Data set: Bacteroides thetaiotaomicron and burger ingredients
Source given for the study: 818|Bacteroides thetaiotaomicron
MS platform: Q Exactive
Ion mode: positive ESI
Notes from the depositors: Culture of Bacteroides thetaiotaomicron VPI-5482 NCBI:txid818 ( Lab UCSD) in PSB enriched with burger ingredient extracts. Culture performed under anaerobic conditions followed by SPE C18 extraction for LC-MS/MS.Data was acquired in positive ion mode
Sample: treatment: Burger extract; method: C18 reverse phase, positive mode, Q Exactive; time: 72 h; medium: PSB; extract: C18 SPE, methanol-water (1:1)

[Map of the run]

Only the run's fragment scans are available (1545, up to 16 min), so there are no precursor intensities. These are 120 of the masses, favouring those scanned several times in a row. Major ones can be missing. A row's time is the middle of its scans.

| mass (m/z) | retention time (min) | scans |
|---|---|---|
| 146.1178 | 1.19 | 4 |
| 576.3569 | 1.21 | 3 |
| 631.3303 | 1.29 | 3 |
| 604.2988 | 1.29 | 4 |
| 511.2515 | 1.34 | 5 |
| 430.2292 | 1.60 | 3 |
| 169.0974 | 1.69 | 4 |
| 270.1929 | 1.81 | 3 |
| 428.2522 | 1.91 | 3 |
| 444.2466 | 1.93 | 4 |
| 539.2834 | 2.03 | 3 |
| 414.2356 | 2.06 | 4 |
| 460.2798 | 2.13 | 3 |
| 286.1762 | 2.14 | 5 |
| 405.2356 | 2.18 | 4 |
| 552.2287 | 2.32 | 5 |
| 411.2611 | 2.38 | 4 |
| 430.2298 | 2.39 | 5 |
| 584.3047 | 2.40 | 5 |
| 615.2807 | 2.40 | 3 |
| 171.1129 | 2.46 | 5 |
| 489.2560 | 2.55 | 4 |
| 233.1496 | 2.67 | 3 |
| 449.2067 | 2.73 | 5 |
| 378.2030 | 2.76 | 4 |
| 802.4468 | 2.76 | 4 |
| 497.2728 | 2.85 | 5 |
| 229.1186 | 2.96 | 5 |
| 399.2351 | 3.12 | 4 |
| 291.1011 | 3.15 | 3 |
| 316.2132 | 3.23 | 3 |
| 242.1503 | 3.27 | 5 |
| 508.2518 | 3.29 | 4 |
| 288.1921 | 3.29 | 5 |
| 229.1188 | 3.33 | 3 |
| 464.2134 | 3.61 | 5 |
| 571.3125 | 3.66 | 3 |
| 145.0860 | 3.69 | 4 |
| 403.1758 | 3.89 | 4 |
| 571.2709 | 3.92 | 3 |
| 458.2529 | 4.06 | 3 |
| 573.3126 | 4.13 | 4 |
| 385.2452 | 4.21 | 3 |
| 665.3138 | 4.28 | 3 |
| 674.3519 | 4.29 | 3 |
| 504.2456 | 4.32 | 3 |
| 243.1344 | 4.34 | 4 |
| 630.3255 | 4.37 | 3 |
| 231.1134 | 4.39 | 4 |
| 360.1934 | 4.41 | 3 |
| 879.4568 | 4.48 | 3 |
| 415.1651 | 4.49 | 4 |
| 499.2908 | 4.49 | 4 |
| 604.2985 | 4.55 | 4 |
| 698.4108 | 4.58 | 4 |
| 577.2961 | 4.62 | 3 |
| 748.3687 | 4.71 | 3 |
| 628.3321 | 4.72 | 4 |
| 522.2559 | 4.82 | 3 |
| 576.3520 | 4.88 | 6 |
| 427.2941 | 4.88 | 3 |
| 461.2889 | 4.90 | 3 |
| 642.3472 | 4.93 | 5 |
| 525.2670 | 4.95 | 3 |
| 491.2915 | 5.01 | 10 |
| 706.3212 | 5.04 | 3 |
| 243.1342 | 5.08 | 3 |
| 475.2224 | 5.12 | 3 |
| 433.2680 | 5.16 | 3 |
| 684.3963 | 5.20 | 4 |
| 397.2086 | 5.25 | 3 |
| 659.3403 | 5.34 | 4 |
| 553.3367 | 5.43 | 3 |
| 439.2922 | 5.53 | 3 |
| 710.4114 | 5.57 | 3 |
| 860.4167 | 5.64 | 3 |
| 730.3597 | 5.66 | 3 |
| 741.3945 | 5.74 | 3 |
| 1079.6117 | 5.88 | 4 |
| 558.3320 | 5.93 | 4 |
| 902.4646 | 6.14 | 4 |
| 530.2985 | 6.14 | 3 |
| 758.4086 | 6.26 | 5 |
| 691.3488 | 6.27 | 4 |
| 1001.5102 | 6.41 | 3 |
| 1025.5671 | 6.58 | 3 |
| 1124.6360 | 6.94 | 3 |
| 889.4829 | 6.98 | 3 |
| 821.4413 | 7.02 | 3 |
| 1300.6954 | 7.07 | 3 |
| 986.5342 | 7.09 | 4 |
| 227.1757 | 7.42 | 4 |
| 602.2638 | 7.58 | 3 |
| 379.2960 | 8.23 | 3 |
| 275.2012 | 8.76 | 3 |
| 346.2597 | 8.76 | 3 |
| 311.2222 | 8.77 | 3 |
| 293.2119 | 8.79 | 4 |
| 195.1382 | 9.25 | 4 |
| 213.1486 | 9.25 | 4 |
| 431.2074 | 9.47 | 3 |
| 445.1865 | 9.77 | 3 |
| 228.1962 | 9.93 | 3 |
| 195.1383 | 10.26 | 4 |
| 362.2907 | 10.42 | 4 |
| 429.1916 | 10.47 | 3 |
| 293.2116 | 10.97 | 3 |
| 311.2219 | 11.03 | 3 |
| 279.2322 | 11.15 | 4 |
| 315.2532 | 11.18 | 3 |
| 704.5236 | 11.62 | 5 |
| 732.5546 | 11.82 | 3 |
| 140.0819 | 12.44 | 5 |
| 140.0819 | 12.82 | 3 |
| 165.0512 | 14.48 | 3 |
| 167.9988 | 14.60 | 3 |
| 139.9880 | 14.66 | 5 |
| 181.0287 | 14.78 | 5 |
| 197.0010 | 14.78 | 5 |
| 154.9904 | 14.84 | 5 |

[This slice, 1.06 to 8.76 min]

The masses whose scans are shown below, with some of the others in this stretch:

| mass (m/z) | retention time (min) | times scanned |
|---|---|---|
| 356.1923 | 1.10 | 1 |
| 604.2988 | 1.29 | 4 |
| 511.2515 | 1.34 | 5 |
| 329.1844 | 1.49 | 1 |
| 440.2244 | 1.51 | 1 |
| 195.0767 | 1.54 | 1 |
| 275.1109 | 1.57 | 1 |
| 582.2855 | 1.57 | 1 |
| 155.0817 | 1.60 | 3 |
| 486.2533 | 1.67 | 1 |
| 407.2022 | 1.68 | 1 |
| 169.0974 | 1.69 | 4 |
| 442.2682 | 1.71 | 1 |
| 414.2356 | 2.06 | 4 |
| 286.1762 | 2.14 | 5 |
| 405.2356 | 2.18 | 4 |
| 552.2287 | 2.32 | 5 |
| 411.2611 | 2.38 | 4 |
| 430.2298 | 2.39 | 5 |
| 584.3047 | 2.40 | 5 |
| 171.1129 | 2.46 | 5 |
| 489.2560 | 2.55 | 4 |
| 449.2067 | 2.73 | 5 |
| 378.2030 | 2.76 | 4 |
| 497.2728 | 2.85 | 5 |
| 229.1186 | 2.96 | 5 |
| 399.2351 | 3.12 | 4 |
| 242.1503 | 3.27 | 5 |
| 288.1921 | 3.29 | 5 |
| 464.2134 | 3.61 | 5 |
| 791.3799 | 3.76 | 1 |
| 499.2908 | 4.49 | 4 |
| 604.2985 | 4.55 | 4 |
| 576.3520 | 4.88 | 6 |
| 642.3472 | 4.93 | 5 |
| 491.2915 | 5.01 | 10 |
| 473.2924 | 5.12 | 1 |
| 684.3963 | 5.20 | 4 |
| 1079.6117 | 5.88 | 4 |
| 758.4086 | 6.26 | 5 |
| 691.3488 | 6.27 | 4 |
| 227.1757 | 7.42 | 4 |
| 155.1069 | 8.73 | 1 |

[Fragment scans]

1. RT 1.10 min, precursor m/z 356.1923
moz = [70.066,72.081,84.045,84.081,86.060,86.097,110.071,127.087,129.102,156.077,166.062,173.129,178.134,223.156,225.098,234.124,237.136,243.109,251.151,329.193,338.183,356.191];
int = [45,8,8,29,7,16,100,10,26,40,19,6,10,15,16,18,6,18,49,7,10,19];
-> Ion formula probably C15H26N5O5+.

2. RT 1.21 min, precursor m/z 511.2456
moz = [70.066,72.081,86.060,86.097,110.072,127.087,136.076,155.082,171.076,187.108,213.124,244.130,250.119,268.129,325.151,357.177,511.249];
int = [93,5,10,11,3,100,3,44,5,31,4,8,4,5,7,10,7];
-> Small ions: 155.082 C7H11N2O2+, 127.087 C6H11N2O+, 86.097 C5H12N+, 86.060 C4H8NO+, 70.066 C4H8N+. Commonly read as 70.066 (proline immonium), though other structures fit. Formula: undetermined. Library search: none.

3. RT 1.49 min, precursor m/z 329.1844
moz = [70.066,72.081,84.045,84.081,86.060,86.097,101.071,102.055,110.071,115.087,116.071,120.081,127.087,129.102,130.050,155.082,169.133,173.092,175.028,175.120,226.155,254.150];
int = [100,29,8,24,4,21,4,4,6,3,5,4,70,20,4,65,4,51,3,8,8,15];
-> Small ions: 173.092 C7H13N2O3+, 155.082 C7H11N2O2+, 127.087 C6H11N2O+, 72.081 C4H10N+, 70.066 C4H8N+. Commonly read as 70.066 (proline immonium), though other structures fit. Formula: undetermined. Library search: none.

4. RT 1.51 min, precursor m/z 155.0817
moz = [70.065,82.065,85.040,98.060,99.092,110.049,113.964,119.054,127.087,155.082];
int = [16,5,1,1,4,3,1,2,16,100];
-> Mass differences fit CO to 127.087. [M+H]+ of C7H10N2O2; probably Cyclo-prolylglycine, O=C1NCC(=O)N2CCCC12 or a near isomer. Class: Carboxylic acids and derivatives.

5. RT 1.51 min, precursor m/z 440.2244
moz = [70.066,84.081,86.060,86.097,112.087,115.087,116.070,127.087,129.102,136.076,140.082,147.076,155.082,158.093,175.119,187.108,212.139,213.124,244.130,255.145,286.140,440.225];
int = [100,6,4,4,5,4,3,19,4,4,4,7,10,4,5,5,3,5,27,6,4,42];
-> Likely formula C18H29N7O6 ([M+H]+, ion C18H30N7O6+). Class: Polypeptides. A better scan would help confirm this.
Chance of each structure for C18H29N7O6 [M+H]+:
  13% N=C(N)NCCCC(NC(=O)C1CCCN1C(=O)CNC(=O)C1CCC(=O)N1)C(=O)O (in silico)
  87% none of these

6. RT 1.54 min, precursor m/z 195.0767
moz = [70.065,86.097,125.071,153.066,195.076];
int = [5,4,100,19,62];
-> Mass differences fit C2H2O to 153.066. Tentatively O=C(O)CC1NC(=O)C2CCCN2C1=O or a related isomer (C9H12N2O4, [M+H-H2O]+).

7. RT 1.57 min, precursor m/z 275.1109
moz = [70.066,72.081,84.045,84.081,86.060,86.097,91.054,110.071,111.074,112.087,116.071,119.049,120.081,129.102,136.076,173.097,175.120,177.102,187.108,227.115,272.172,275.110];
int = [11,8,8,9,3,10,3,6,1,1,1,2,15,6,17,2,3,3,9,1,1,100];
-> Small ions: 136.076 C8H10NO+, 120.081 C8H10N+, 86.097 C5H12N+, 84.081 C5H10N+, 70.066 C4H8N+. Commonly read as 136.076 (tyrosine immonium), 120.081 (phenylalanine immonium), 86.097 (leucine or isoleucine immonium), though other structures fit. Formula: undetermined. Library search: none.

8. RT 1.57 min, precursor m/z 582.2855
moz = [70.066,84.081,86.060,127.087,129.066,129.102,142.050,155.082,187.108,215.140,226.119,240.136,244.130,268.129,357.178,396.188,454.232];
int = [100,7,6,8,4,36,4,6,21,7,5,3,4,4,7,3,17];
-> Small ions: 155.082 C7H11N2O2+, 129.102 C6H13N2O+, 127.087 C6H11N2O+, 84.081 C5H10N+, 70.066 C4H8N+. Commonly read as 70.066 (proline immonium), though other structures fit. Candidate ion formulas, none certain: C28H44N3O8S+ 0.30. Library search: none.

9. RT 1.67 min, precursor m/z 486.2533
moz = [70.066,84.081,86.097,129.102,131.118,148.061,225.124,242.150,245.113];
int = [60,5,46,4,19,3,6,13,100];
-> Small ions: 131.118 C6H15N2O+, 86.097 C5H12N+, 84.081 C5H10N+, 70.066 C4H8N+. Commonly read as 86.097 (leucine or isoleucine immonium), 70.066 (proline immonium), though other structures fit. Formula: undetermined. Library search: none.

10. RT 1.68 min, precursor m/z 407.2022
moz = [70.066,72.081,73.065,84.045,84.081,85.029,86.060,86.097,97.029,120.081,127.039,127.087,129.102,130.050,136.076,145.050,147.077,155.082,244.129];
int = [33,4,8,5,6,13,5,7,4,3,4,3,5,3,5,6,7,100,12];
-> Small ions: 155.082 C7H11N2O2+, 147.077 C5H11N2O3+, 85.029 C4H5O2+, 73.065 C4H9O+, 70.066 C4H8N+. Commonly read as 70.066 (proline immonium), though other structures fit. Candidate ion formulas, none certain: C17H31N2O9+ 0.27. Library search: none.

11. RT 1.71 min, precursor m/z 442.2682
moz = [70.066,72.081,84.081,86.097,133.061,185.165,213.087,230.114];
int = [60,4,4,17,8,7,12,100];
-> Small ions: 86.097 C5H12N+, 70.066 C4H8N+. Commonly read as 86.097 (leucine or isoleucine immonium), 70.066 (proline immonium), though other structures fit. Candidate ion formulas, none certain: C23H37N3NaO4+ 0.17. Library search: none.

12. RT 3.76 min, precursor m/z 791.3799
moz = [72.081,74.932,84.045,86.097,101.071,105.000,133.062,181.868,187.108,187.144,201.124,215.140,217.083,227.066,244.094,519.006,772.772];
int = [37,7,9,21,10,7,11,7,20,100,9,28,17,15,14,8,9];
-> Likely formula C32H54N8O15 ([M+H]+, ion C32H55N8O15+). Class: Carboxylic acids and derivatives.

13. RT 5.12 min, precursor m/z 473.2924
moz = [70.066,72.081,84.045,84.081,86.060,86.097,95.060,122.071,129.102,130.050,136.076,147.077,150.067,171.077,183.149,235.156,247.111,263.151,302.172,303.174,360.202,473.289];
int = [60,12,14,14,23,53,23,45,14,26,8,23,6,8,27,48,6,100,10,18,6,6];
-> Small ions: 130.050 C5H8NO3+, 122.071 C6H8N3+, 95.060 C5H7N2+, 86.097 C5H12N+, 70.066 C4H8N+. Commonly read as 86.097 (leucine or isoleucine immonium), 70.066 (proline immonium), though other structures fit. Formula: undetermined. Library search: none.

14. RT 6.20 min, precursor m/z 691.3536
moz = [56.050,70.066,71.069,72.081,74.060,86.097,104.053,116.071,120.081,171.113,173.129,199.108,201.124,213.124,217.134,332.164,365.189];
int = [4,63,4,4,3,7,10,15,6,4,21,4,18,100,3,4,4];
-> Small ions: 173.129 C8H17N2O2+, 120.081 C8H10N+, 116.071 C5H10NO2+, 86.097 C5H12N+, 70.066 C4H8N+. Commonly read as 70.066 (proline immonium), though other structures fit. Candidate ion formulas, none certain: C46H47N2O4+ 0.20. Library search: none.

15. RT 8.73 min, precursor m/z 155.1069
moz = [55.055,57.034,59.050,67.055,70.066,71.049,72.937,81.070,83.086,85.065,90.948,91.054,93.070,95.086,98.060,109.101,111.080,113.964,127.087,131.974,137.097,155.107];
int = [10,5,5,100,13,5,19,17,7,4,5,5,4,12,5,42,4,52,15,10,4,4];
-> Mass differences fit CH2O2 to 109.101, C2H4O2 to 95.086. Small ions: 127.087 C6H11N2O+, 109.101 C8H13+, 95.086 C7H11+, 81.070 C6H9+, 67.055 C5H7+. Formula: undetermined. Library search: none.

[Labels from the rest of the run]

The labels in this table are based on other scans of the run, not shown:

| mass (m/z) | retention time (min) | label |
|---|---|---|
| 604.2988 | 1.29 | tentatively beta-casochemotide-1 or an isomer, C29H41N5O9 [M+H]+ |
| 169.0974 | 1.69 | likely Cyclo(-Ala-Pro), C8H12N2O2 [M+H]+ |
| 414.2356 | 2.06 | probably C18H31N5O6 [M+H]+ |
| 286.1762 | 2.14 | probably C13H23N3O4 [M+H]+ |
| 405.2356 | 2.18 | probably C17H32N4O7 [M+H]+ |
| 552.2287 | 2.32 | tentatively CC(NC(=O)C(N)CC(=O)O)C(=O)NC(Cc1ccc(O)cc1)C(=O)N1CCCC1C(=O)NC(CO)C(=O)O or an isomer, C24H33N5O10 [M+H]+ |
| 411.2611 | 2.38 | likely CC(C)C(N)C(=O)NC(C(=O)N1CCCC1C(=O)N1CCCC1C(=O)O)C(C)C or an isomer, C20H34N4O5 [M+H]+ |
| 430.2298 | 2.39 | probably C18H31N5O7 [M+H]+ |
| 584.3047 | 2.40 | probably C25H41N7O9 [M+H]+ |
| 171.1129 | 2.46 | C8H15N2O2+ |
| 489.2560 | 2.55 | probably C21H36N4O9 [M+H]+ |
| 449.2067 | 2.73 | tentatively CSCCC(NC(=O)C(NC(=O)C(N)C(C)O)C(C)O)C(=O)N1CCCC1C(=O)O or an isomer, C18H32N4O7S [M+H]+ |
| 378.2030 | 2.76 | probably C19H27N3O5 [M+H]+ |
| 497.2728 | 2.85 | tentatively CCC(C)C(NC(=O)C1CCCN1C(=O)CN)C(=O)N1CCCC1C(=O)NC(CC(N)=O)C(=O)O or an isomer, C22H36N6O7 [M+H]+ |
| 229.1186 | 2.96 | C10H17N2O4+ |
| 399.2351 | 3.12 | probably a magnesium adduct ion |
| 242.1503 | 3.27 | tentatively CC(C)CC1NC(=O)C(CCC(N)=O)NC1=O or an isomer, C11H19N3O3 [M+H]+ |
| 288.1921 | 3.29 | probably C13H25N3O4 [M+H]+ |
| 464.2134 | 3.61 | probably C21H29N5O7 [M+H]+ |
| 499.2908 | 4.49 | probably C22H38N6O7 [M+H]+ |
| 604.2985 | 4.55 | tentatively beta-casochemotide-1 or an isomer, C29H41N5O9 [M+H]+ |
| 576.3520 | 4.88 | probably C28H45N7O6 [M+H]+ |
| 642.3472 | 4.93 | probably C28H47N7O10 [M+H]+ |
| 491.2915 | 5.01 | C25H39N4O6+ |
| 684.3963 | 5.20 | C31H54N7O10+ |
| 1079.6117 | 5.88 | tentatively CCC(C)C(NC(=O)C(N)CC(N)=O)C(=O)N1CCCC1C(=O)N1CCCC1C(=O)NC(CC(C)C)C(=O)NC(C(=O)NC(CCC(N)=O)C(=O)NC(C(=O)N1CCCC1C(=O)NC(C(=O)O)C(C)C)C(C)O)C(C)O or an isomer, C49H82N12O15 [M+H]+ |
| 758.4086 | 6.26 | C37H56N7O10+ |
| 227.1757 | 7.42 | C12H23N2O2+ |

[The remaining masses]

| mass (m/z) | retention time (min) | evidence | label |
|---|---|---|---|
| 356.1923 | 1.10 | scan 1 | tentatively C15H26N5O5+ |
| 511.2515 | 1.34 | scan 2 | not assigned |
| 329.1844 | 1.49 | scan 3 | not assigned |
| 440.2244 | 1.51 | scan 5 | probably C18H29N7O6 [M+H]+ |
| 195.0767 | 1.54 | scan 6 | tentatively O=C(O)CC1NC(=O)C2CCCN2C1=O or an isomer, C9H12N2O4 [M+H-H2O]+ |
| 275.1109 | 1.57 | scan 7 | not assigned |
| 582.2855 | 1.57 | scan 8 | not assigned |
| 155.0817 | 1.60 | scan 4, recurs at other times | likely Cyclo-prolylglycine or an isomer, C7H10N2O2 [M+H]+ (perhaps background, or a peak's tail) |
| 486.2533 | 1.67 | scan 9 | not assigned |
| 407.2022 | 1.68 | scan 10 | not assigned |
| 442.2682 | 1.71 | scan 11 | not assigned |
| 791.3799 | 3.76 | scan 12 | probably C32H54N8O15 [M+H]+ |
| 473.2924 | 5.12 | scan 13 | not assigned |
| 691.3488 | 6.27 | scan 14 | not assigned |
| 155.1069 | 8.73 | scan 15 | not assigned |